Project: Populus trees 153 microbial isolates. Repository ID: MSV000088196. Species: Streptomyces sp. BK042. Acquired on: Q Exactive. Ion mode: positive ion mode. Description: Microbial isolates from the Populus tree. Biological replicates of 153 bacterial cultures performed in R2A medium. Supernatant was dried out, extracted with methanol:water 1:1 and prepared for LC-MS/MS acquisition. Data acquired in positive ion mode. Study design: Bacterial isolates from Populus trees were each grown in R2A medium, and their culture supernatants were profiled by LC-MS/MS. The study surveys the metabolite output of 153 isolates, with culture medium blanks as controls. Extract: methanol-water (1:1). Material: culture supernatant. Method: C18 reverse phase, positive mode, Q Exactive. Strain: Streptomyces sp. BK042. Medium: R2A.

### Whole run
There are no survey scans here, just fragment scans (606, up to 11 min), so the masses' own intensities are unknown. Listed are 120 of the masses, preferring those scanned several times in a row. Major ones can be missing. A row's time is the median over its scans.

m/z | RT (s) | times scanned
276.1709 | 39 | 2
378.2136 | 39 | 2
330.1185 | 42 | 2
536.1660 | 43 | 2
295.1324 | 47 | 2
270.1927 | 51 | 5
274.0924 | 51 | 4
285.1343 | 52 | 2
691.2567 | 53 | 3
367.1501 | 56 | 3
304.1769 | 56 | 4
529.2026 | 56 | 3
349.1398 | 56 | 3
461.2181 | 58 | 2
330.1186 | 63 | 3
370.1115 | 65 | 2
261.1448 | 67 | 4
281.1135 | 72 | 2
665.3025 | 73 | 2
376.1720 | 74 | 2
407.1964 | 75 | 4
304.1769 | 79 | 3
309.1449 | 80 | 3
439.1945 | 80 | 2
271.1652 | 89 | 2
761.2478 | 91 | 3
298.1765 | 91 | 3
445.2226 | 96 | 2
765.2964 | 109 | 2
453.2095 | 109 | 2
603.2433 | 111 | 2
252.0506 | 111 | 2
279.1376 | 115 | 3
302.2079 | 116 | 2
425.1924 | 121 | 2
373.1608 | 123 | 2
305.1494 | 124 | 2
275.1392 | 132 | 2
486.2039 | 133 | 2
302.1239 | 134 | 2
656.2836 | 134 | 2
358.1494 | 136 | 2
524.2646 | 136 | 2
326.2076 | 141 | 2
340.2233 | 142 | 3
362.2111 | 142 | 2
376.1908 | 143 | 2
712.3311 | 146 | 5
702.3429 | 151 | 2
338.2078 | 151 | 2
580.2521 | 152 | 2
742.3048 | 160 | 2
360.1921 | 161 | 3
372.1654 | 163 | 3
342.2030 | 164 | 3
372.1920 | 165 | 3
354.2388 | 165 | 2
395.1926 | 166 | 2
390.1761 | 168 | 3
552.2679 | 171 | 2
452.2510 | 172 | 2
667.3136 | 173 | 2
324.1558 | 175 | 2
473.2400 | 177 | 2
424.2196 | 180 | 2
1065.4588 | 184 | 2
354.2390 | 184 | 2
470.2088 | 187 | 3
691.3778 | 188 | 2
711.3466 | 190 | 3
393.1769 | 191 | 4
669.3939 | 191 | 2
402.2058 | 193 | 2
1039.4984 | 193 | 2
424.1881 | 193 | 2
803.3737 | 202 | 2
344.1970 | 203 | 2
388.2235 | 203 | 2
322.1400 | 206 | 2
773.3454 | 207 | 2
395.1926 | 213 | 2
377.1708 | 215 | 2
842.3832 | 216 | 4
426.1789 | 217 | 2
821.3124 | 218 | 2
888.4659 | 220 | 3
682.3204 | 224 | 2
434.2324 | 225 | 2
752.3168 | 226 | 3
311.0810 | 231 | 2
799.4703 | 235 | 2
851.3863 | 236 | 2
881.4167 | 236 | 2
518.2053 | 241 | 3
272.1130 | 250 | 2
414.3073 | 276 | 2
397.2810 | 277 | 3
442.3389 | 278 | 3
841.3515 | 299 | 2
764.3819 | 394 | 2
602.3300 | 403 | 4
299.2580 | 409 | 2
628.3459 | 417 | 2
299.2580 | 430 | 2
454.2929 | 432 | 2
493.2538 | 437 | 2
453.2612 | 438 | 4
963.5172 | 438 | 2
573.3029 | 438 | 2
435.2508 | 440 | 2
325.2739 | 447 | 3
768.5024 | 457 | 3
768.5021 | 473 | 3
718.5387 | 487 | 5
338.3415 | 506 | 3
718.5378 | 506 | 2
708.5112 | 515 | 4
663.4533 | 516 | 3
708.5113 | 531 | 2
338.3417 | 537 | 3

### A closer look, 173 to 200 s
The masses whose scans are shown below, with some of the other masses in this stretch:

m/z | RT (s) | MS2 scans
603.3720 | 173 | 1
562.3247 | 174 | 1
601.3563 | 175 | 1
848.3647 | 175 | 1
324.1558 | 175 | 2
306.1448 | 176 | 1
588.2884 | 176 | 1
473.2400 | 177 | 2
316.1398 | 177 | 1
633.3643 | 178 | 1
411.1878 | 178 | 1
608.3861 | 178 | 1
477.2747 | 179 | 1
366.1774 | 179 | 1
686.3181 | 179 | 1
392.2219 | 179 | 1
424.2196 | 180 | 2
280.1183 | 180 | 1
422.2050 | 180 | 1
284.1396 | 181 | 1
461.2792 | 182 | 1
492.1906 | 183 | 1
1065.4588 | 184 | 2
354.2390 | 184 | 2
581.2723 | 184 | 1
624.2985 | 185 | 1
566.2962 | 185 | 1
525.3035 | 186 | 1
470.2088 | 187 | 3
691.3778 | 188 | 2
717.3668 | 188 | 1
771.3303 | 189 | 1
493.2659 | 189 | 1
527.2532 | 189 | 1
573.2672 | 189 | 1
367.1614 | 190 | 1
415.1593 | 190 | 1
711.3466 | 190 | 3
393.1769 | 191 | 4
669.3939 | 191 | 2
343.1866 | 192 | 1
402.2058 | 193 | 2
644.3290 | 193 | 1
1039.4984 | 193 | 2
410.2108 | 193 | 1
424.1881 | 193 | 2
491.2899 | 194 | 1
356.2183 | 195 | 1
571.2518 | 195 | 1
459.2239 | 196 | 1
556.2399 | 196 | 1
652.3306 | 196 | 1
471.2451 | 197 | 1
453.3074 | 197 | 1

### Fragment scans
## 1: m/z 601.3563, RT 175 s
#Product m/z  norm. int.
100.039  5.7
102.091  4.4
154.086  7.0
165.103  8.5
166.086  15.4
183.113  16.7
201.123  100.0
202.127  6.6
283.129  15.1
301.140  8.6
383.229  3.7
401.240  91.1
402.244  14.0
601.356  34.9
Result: Putatively deferrioxamine E (C27H48N6O9, [M+H]+): O=C1CCC(=O)N(O)CCCCCNC(=O)CCC(=O)N(O)CCCCCNC(=O)CCC(=O)N(O)CCCCCN1.
Peak assignments:
- 601.356 precursor
- 401.240 C18H33N4O6+
- 301.140 C13H21N2O6+
- 283.129 C13H19N2O5+
- 201.123 C9H17N2O3+
- 183.113 C9H15N2O2+
- 166.086 C9H12NO2+
- 165.103 C9H13N2O+
- 154.086 C8H12NO2+
- 102.091 C5H12NO+
- 100.039 C4H6NO2+

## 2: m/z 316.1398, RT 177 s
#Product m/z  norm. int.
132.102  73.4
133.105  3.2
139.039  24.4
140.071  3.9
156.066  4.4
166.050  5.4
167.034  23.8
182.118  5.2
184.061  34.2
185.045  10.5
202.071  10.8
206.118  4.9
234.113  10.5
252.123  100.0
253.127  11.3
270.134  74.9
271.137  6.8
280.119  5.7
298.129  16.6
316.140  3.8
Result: Likely formula C14H21NO7 ([M+H]+, ion C14H22NO7+). (p = 0.91). Class: Carboxylic acids and derivatives.
Peak assignments:
- 316.140 precursor
- 298.129 C14H20NO6+ (loss of H2O)
- 280.119 C14H18NO5+ (loss of 2 H2O)
- 270.134 C13H20NO5+ (loss of CH2O2)
- 252.123 C13H18NO4+ (loss of CH2O2 + H2O)
- 234.113 C13H16NO3+
- 206.118 C12H16NO2+
- 202.071 C8H12NO5+
- 185.045 C8H9O5+
- 184.061 C8H10NO4+
- 182.118 C10H16NO2+
- 167.034 C8H7O4+
- 166.050 C8H8NO3+
- 156.066 C7H10NO3+
- 139.039 C7H7O3+
- 132.102 C6H14NO2+

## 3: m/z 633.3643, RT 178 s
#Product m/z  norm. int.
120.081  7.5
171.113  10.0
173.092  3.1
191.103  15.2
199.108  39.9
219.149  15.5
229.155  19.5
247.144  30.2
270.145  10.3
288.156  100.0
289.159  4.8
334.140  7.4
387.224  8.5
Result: Small ions: 171.113 C8H15N2O2+, 120.081 C8H10N+. Ranked ion formulas (unconfirmed): C36H49N4O6+, score 0.09.

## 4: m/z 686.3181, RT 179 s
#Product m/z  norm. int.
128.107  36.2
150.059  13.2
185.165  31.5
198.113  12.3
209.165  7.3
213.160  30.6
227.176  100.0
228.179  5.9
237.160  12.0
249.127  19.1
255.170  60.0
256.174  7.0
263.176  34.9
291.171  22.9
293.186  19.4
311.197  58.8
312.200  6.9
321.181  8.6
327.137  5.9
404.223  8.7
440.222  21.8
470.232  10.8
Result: Small ions: 128.107 C7H14NO+.

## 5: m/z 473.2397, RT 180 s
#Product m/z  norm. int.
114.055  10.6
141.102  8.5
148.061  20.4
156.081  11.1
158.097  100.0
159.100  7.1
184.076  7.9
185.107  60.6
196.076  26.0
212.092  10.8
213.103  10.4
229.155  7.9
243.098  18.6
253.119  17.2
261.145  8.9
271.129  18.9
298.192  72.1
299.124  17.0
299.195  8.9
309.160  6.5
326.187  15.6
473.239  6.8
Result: Likely formula C24H32N4O6 ([M+H]+, ion C24H33N4O6+). (p = 0.97).
Peak assignments:
- 473.239 precursor
- 326.187 C19H24N3O2+
- 309.160 C19H21N2O2+
- 299.124 C13H19N2O6+
- 298.192 C18H24N3O+
- 271.129 C12H19N2O5+
- 261.145 C11H21N2O5+
- 253.119 C12H17N2O4+
- 243.098 C10H15N2O5+
- 229.155 C11H21N2O3+
- 213.103 C13H13N2O+
- 212.092 C10H14NO4+
- 196.076 C13H10NO+
- 185.107 C12H13N2+
- 184.076 C12H10NO+
- 158.097 C11H12N+
- 156.081 C11H10N+
- 148.061 C5H10NO4+
- 141.102 C7H13N2O+
- 114.055 C5H8NO2+

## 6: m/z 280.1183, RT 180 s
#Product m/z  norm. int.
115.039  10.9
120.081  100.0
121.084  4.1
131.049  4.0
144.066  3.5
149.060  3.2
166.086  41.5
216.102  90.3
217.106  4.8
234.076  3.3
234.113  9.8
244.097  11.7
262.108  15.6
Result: Likely formula C14H17NO5 ([M+H]+, ion C14H18NO5+). (p = 1.00).
Ranked candidates for C14H17NO5 [M+H]+:
- 0.14 5-[[(1S)-1-carboxy-2-phenylethyl]amino]-5-oxopentanoic acid, O=C(O)CCCC(=O)NC(Cc1ccccc1)C(=O)O
- 0.04 CC(CC(=O)NC(Cc1ccccc1)C(=O)O)C(=O)O (in silico)
- 0.04 CC(CC(=O)O)C(=O)NC(Cc1ccccc1)C(=O)O (in silico)
- 0.78 other
Peak assignments:
- 262.108 C14H16NO4+ (loss of H2O)
- 244.097 C14H14NO3+ (loss of 2 H2O)
- 234.113 C13H16NO3+ (loss of CH2O2)
- 216.102 C13H14NO2+ (loss of CH2O2 + H2O)
- 166.086 C9H12NO2+
- 131.049 C9H7O+
- 120.081 C8H10N+
- 115.039 C5H7O3+

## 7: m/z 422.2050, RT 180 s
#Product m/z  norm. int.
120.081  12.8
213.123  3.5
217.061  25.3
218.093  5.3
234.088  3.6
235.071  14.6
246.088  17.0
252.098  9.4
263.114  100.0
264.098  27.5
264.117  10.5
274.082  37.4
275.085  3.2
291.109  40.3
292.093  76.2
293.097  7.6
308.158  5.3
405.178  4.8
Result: Small ions: 120.081 C8H10N+.

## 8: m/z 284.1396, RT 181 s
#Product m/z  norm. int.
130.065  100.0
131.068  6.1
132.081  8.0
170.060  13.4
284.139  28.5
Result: Putatively cyclo(L-Trp-L-Pro) (C16H17N3O2, [M+H]+): O=C1NC(Cc2c[nH]c3ccccc23)C(=O)N2CCCC12 A positional isomer or stereoisomer could give the same spectrum.
Peak assignments:
- 284.139 precursor
- 170.060 C11H8NO+
- 132.081 C9H10N+ from *Cc1c[nH]c2ccccc12
- 130.065 C9H8N+ indolylmethyl (quinolinium)

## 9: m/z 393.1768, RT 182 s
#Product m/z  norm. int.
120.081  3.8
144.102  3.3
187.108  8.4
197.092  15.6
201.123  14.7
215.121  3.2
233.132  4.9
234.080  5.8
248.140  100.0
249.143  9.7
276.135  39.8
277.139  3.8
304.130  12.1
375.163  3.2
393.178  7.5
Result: Best ion formula, uncertain: C18H25N4O6+. (p = 0.77).
Peak assignments:
- 393.178 precursor
- 304.130 C15H18N3O4+ (loss of C3H7NO2)
- 276.135 C14H18N3O3+
- 248.140 C13H18N3O2+
- 201.123 C9H17N2O3+
- 197.092 C9H13N2O3+
- 187.108 C8H15N2O3+

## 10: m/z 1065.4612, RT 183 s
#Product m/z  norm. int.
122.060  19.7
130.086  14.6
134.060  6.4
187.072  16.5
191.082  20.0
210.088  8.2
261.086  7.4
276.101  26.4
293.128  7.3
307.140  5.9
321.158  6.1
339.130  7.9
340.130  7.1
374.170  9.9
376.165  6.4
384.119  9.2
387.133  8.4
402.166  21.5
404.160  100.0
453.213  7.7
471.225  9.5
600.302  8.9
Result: Best ion formula, uncertain: C50H70N6NaO18+. This ion alone may not settle the call. (p = 0.69).
Peak assignments:
- 404.160 C23H22N3O4+
- 402.166 C20H24N3O6+
- 384.119 C19H18N3O6+
- 376.165 C22H22N3O3+
- 321.158 C18H22N2NaO2+
- 293.128 C18H17N2O2+
- 276.101 C18H14NO2+
- 210.088 C9H12N3O3+
- 191.082 C10H11N2O2+
- 187.072 C7H11N2O4+
- 134.060 C8H8NO+
- 130.086 C6H12NO2+
- 122.060 C7H8NO+

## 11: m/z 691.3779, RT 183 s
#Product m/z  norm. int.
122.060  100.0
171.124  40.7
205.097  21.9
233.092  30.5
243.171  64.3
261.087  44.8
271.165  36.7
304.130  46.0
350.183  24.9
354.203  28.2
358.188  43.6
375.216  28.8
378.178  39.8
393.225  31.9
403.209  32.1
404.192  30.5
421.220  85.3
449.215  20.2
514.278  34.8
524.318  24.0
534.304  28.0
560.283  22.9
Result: Small ions: 171.124 C7H15N4O+, 122.060 C7H8NO+.

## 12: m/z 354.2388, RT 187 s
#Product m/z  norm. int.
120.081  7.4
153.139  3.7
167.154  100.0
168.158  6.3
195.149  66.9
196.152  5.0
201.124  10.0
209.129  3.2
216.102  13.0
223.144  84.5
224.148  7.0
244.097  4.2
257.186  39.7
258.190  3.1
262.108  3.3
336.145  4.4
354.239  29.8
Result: Likely formula C18H31N3O4 ([M+H]+, ion C18H32N3O4+). (p = 0.91). Class: Carboxylic acids and derivatives.
Peak assignments:
- 354.239 precursor
- 257.186 C13H25N2O3+ (loss of C5H7NO)
- 223.144 C12H19N2O2+
- 201.124 C9H17N2O3+
- 195.149 C11H19N2O+
- 167.154 C10H19N2+
- 120.081 C8H10N+

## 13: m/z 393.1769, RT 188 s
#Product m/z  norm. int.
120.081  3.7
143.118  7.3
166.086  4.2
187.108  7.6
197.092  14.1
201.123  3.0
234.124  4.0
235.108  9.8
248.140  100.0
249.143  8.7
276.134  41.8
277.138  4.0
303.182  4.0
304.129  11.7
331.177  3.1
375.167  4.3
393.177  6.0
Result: Best ion formula, uncertain: C18H25N4O6+. (p = 0.77).
Peak assignments:
- 393.177 precursor
- 375.167 C18H23N4O5+ (loss of H2O)
- 304.129 C15H18N3O4+ (loss of C3H7NO2)
- 303.182 C16H23N4O2+ (loss of C2H2O4)
- 276.134 C14H18N3O3+
- 248.140 C13H18N3O2+
- 235.108 C12H15N2O3+
- 197.092 C9H13N2O3+
- 187.108 C8H15N2O3+
- 166.086 C9H12NO2+
- 143.118 C7H15N2O+

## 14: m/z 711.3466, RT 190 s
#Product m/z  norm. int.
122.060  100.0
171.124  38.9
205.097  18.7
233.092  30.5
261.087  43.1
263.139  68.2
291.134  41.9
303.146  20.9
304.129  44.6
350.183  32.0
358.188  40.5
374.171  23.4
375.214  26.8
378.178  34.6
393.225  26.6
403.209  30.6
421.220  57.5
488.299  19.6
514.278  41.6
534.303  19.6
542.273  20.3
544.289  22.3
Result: Small ions: 171.124 C7H15N4O+, 122.060 C7H8NO+. Ranked ion formulas (unconfirmed): C34H47N8O9+, score 0.11.

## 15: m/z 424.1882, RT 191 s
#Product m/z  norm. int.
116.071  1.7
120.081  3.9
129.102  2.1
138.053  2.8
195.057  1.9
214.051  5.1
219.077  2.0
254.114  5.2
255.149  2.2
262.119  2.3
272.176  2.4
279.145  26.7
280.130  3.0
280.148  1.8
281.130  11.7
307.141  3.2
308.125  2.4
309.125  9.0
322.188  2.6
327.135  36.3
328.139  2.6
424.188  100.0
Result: Likely formula C18H31N3O5S ([M+Na]+, ion C18H31N3NaO5S+). (p = 0.90). Class: Carboxylic acids and derivatives. This ion alone may not settle the call.
Peak assignments:
- 424.188 precursor
- 327.135 C13H24N2NaO4S+ (loss of C5H7NO)
- 309.125 C13H22N2NaO3S+
- 308.125 C9H23N3NaO5S+
- 281.130 C12H22N2NaO2S+
- 280.130 C13H18N3O4+
- 262.119 C8H21N3NaO3S+
- 254.114 C11H16N3O4+
- 214.051 C7H13NNaO3S+
- 195.057 C7H12N2NaOS+
- 138.053 C5H9NNaO2+
- 129.102 C6H13N2O+
- 120.081 C8H10N+
- 116.071 C5H10NO2+

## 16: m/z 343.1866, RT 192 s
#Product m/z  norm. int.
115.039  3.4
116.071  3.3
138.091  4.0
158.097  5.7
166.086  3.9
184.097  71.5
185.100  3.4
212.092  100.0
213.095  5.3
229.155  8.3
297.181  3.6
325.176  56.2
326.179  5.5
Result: Likely formula C16H26N2O6 ([M+H]+, ion C16H27N2O6+). (p = 0.99).
Ranked candidates for C16H26N2O6 [M+H]+:
- 0.07 CCC(C)C(NC(=O)C1CCCN1C(=O)CCCC(=O)O)C(=O)O (in silico)
- 0.05 CC(C)CC(NC(=O)C1CCCN1C(=O)CCCC(=O)O)C(=O)O (in silico)
- 0.88 other
Peak assignments:
- 325.176 C16H25N2O5+ (loss of H2O)
- 229.155 C11H21N2O3+
- 212.092 C10H14NO4+
- 184.097 C9H14NO3+
- 158.097 C11H12N+

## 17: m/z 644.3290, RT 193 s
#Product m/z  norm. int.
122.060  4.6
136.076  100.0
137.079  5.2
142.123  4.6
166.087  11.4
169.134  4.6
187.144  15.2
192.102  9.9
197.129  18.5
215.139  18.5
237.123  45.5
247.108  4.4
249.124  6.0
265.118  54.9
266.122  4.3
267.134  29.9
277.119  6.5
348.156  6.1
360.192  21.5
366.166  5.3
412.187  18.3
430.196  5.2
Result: Likely formula C32H45N5O9 ([M+H]+, ion C32H46N5O9+). (p = 0.79).
Ranked candidates for C32H45N5O9 [M+H]+:
- 0.09 CCC(NC(=O)C(NC(=O)C(Cc1ccc(O)cc1)NC(=O)C(CCCCN)NC(=O)c1cc(O)ccc1O)C(C)CC)C(=O)O
- 0.05 CCC(NC(=O)C(Cc1ccc(O)cc1)NC(=O)C(NC(=O)C(CCCCN)NC(=O)c1cc(O)ccc1O)C(C)CC)C(=O)O
- 0.86 other
Peak assignments:
- 430.196 C22H28N3O6+
- 412.187 C22H26N3O5+
- 366.166 C17H24N3O6+
- 360.192 C19H26N3O4+
- 348.156 C17H22N3O5+
- 277.119 C14H17N2O4+
- 267.134 C13H19N2O4+
- 265.118 C13H17N2O4+
- 249.124 C13H17N2O3+
- 247.108 C13H15N2O3+
- 237.123 C12H17N2O3+
- 215.139 C10H19N2O3+
- 197.129 C10H17N2O2+
- 192.102 C11H14NO2+
- 187.144 C9H19N2O2+
- 169.134 C9H17N2O+
- 166.087 C9H12NO2+
- 142.123 C8H16NO+
- 136.076 C8H10NO+
- 122.060 C7H8NO+

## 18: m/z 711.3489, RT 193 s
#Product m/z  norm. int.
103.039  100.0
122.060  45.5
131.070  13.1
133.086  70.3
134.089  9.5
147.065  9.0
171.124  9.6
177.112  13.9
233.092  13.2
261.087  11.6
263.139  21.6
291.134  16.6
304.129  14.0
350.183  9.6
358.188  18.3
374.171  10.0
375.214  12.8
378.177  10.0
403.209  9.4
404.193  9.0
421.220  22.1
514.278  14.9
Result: Small ions: 171.124 C7H15N4O+, 133.086 C6H13O3+, 131.070 C6H11O3+, 122.060 C7H8NO+, 103.039 C4H7O3+.

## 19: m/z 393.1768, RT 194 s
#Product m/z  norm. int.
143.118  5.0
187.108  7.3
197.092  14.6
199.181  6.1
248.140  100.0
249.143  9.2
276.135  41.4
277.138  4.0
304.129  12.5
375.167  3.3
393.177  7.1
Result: Best ion formula, uncertain: C18H25N4O6+. (p = 0.77).
Peak assignments:
- 393.177 precursor
- 304.129 C15H18N3O4+ (loss of C3H7NO2)
- 276.135 C14H18N3O3+
- 248.140 C13H18N3O2+
- 197.092 C9H13N2O3+
- 187.108 C8H15N2O3+
- 143.118 C7H15N2O+

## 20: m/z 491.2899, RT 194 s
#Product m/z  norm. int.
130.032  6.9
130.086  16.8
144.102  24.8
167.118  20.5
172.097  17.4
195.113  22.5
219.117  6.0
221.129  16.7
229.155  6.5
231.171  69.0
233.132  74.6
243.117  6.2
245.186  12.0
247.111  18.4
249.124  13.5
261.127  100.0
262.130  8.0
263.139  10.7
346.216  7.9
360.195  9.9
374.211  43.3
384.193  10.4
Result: Likely formula C22H42N4O6S ([M+H]+, ion C22H43N4O6S+). (p = 0.82).
Peak assignments:
- 374.211 C17H32N3O4S+
- 360.195 C16H30N3O4S+
- 346.216 C16H32N3O3S+
- 263.139 C14H19N2O3+
- 249.124 C13H17N2O3+
- 245.186 C12H25N2O3+
- 231.171 C11H23N2O3+
- 229.155 C11H21N2O3+
- 221.129 C12H17N2O2+
- 195.113 C10H15N2O2+
- 172.097 C8H14NO3+
- 167.118 C9H15N2O+
- 144.102 C7H14NO2+
- 130.086 C6H12NO2+
- 130.032 C5H8NOS+

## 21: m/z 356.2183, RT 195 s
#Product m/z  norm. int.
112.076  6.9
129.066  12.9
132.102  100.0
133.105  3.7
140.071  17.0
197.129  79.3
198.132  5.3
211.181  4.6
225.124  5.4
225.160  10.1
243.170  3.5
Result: Likely formula C17H29N3O5 ([M+H]+, ion C17H30N3O5+). (p = 0.90).
Peak assignments:
- 225.160 C12H21N2O2+
- 225.124 C11H17N2O3+
- 211.181 C12H23N2O+
- 197.129 C10H17N2O2+
- 140.071 C7H10NO2+
- 132.102 C6H14NO2+
- 129.066 C5H9N2O2+
- 112.076 C6H10NO+

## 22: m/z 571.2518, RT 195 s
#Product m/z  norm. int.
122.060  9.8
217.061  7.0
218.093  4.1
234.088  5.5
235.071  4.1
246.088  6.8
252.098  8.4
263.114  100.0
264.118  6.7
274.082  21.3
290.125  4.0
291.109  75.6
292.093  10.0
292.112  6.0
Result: Best ion formula, uncertain: C27H35N6O8+. (p = 0.56).
Peak assignments:
- 292.093 C13H14N3O5+
- 291.109 C13H15N4O4+
- 274.082 C13H12N3O4+
- 263.114 C12H15N4O3+
- 252.098 C11H14N3O4+
- 246.088 C12H12N3O3+
- 235.071 C11H11N2O4+
- 234.088 C11H12N3O3+
- 218.093 C11H12N3O2+
- 217.061 C11H9N2O3+
- 122.060 C7H8NO+

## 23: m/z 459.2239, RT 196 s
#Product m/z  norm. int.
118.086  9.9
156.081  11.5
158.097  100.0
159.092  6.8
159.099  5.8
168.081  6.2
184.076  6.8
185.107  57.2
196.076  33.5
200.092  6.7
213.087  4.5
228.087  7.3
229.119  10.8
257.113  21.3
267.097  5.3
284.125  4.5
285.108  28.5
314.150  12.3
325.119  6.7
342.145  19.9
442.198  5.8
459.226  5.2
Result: Likely formula C23H30N4O6 ([M+H]+, ion C23H31N4O6+). (p = 0.99). Class: Carboxylic acids and derivatives.
Peak assignments:
- 459.226 precursor
- 442.198 C23H28N3O6+ (loss of NH3)
- 342.145 C18H20N3O4+
- 325.119 C18H17N2O4+
- 314.150 C17H20N3O3+
- 285.108 C12H17N2O6+
- 284.125 C12H18N3O5+
- 267.097 C12H15N2O5+
- 257.113 C11H17N2O5+
- 229.119 C10H17N2O4+
- 228.087 C10H14NO5+
- 213.087 C9H13N2O4+
- 200.092 C9H14NO4+
- 196.076 C13H10NO+
- 185.107 C12H13N2+
- 184.076 C12H10NO+
- 168.081 C12H10N+
- 159.092 C10H11N2+
- 158.097 C11H12N+
- 156.081 C11H10N+
- 118.086 C5H12NO2+

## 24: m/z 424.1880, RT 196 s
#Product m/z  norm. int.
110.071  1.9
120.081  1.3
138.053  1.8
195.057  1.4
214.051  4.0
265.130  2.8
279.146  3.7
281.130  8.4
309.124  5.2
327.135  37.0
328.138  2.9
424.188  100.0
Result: Likely formula C18H31N3O5S ([M+Na]+, ion C18H31N3NaO5S+). (p = 0.90). Class: Carboxylic acids and derivatives. This ion alone may not settle the call.
Peak assignments:
- 424.188 precursor
- 327.135 C13H24N2NaO4S+ (loss of C5H7NO)
- 309.124 C13H22N2NaO3S+
- 281.130 C12H22N2NaO2S+
- 279.146 C15H21NO4+•
- 138.053 C5H9NNaO2+
- 110.071 C5H8N3+

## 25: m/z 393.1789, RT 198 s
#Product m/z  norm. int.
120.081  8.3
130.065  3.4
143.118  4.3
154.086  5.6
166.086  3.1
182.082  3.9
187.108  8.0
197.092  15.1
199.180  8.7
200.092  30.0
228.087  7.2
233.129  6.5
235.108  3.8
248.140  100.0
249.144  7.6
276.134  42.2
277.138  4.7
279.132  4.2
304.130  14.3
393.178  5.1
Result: Best ion formula, uncertain: C18H25N4O6+. (p = 0.77).
Peak assignments:
- 393.178 precursor
- 304.130 C15H18N3O4+ (loss of C3H7NO2)
- 276.134 C14H18N3O3+
- 248.140 C13H18N3O2+
- 233.129 C13H17N2O2+
- 228.087 C10H14NO5+
- 200.092 C9H14NO4+
- 197.092 C9H13N2O3+
- 187.108 C8H15N2O3+
- 154.086 C8H12NO2+
- 143.118 C7H15N2O+
- 120.081 C8H10N+

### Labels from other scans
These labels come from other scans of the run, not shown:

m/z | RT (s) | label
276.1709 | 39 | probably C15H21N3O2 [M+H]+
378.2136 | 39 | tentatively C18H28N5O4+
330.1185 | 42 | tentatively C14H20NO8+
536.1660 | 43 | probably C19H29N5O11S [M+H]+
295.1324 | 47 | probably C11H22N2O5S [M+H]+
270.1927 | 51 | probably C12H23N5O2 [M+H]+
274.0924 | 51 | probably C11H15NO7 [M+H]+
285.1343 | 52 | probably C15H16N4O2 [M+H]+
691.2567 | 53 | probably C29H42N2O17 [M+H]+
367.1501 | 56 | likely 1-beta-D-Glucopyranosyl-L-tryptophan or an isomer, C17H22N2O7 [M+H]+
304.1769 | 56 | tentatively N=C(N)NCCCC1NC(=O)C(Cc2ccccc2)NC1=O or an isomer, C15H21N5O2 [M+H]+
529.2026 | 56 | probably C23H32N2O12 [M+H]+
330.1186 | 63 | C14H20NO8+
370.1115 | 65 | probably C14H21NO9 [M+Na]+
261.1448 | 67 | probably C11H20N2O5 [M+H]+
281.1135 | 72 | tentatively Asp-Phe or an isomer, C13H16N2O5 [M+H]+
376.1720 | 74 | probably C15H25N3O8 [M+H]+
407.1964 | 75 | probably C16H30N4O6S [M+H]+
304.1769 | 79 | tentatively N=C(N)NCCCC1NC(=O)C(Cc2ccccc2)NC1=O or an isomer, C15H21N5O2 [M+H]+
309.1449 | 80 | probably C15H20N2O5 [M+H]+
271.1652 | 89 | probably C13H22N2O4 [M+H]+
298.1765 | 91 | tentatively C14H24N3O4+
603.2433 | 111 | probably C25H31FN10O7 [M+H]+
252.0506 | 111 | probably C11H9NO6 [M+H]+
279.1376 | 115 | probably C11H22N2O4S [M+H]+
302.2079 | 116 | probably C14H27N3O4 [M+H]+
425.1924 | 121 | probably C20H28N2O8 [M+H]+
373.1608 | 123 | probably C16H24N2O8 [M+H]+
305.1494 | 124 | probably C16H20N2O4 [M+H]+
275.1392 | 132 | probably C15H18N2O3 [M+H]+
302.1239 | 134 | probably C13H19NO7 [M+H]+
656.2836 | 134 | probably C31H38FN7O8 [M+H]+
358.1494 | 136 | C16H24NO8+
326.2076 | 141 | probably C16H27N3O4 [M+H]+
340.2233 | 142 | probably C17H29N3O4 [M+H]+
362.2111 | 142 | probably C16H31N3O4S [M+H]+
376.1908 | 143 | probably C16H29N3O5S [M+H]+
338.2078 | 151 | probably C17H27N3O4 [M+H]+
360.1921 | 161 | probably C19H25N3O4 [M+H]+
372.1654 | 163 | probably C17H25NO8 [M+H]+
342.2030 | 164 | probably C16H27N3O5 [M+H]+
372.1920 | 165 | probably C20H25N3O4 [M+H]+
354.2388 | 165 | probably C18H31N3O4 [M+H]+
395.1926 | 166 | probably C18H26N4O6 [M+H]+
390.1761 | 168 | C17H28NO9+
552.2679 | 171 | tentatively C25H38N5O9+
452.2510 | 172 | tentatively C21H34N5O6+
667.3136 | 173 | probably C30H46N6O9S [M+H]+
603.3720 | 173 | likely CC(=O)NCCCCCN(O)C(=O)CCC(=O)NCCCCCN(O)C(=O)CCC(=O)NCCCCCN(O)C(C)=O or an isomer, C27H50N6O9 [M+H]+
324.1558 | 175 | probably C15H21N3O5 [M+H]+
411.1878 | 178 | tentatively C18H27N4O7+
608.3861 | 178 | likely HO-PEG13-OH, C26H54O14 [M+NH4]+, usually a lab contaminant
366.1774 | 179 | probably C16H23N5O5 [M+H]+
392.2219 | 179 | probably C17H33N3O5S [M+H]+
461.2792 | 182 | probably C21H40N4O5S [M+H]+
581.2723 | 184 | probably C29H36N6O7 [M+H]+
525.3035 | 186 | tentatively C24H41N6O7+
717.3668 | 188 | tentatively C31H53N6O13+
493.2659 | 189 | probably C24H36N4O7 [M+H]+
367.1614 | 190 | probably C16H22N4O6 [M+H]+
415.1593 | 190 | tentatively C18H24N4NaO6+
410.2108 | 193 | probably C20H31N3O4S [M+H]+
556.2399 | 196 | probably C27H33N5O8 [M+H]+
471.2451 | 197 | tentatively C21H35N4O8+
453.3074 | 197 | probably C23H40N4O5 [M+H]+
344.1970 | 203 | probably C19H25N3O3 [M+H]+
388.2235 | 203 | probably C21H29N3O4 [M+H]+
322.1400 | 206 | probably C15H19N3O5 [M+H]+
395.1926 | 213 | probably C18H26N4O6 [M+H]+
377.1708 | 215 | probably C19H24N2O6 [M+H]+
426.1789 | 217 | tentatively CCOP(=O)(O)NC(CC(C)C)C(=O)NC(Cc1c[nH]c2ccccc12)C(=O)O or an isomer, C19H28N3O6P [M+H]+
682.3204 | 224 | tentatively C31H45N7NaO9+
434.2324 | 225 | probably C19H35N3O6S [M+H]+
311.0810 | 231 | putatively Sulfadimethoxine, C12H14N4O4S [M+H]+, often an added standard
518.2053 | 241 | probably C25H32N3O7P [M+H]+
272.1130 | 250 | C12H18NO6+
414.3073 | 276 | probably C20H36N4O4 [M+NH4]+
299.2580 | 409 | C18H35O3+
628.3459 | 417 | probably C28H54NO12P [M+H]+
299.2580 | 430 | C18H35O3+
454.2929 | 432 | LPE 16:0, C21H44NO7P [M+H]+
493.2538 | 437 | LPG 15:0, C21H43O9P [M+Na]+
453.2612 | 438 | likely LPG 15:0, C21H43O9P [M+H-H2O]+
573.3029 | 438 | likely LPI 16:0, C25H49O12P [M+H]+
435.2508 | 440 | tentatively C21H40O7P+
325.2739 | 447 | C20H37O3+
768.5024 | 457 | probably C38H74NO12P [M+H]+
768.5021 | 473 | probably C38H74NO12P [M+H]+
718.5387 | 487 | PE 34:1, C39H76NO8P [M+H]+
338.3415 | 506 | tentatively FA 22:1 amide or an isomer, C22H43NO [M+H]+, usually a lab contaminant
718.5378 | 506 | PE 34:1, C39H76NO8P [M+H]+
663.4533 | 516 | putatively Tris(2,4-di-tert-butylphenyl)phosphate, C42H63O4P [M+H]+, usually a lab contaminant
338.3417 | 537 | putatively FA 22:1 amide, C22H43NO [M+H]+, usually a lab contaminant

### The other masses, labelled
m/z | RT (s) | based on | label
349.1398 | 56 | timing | probably [M+H-H2O]+ of the molecule that gives 367.1501 (likely 1-beta-D-Glucopyranosyl-L-tryptophan or an isomer)
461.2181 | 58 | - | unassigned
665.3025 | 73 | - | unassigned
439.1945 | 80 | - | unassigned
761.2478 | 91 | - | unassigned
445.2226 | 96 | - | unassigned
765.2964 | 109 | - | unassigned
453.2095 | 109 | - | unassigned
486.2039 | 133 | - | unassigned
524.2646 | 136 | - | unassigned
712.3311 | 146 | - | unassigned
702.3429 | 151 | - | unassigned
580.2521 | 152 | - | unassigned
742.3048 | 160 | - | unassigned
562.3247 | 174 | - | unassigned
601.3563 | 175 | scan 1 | putatively deferrioxamine E, C27H48N6O9 [M+H]+
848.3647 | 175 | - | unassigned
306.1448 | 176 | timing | probably [M+H-H2O]+ of the molecule that gives 324.1558 (C15H21N3O5)
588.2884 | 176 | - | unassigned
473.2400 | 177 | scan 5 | probably C24H32N4O6 [M+H]+
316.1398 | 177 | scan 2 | probably C14H21NO7 [M+H]+
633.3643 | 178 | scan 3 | unassigned
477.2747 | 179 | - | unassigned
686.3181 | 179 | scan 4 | unassigned
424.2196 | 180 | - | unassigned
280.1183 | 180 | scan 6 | probably C14H17NO5 [M+H]+
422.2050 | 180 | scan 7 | unassigned
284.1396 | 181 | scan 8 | putatively cyclo(L-Trp-L-Pro), C16H17N3O2 [M+H]+
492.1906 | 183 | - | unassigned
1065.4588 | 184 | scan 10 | tentatively C50H70N6NaO18+
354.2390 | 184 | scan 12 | probably C18H31N3O4 [M+H]+
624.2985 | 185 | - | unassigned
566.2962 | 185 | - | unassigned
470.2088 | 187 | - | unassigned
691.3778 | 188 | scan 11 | unassigned
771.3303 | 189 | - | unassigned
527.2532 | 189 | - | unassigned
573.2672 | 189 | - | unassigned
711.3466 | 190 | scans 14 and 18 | unassigned
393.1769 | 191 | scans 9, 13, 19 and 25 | tentatively C18H25N4O6+
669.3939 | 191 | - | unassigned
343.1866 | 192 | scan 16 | probably C16H26N2O6 [M+H]+
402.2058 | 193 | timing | probably [M+H]+ of the molecule that gives 424.1881 (C18H31N3O5S)
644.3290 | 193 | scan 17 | probably C32H45N5O9 [M+H]+
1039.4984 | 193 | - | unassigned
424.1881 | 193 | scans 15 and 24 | probably C18H31N3O5S [M+Na]+
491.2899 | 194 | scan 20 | probably C22H42N4O6S [M+H]+
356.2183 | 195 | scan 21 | probably C17H29N3O5 [M+H]+
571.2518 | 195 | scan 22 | tentatively C27H35N6O8+
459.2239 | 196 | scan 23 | probably C23H30N4O6 [M+H]+
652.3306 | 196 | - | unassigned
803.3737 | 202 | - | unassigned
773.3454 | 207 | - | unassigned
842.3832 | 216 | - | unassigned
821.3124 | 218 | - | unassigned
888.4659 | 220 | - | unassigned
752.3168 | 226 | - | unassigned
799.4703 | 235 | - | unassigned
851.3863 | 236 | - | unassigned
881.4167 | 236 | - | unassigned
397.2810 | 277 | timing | probably [M+H]+ of the molecule that gives 414.3073 (C20H36N4O4)
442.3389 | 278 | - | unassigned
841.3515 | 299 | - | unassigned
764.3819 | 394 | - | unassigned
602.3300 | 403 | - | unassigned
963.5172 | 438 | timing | probably [2M+Na]+ of the molecule that gives 493.2538 (LPG 15:0)
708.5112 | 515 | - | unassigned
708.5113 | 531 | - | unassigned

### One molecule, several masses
- At 56 s, 2 masses probably come from one molecule, likely 1-beta-D-Glucopyranosyl-L-tryptophan or an isomer (C17H22N2O7): 367.1501 [M+H]+ and 349.1398 [M+H-H2O]+.
- At 175 s, 2 masses probably come from one molecule, C15H21N3O5: 324.1558 [M+H]+ and 306.1448 [M+H-H2O]+.
- At 193 s, 2 masses probably come from one molecule, C18H31N3O5S: 424.1881 [M+Na]+ and 402.2058 [M+H]+.
- At 276 s, 2 masses probably come from one molecule, C20H36N4O4: 414.3073 [M+NH4]+ and 397.2810 [M+H]+.
- At 437 s, 2 masses probably come from one molecule, LPG 15:0 (C21H43O9P): 493.2538 [M+Na]+ and 963.5172 [2M+Na]+.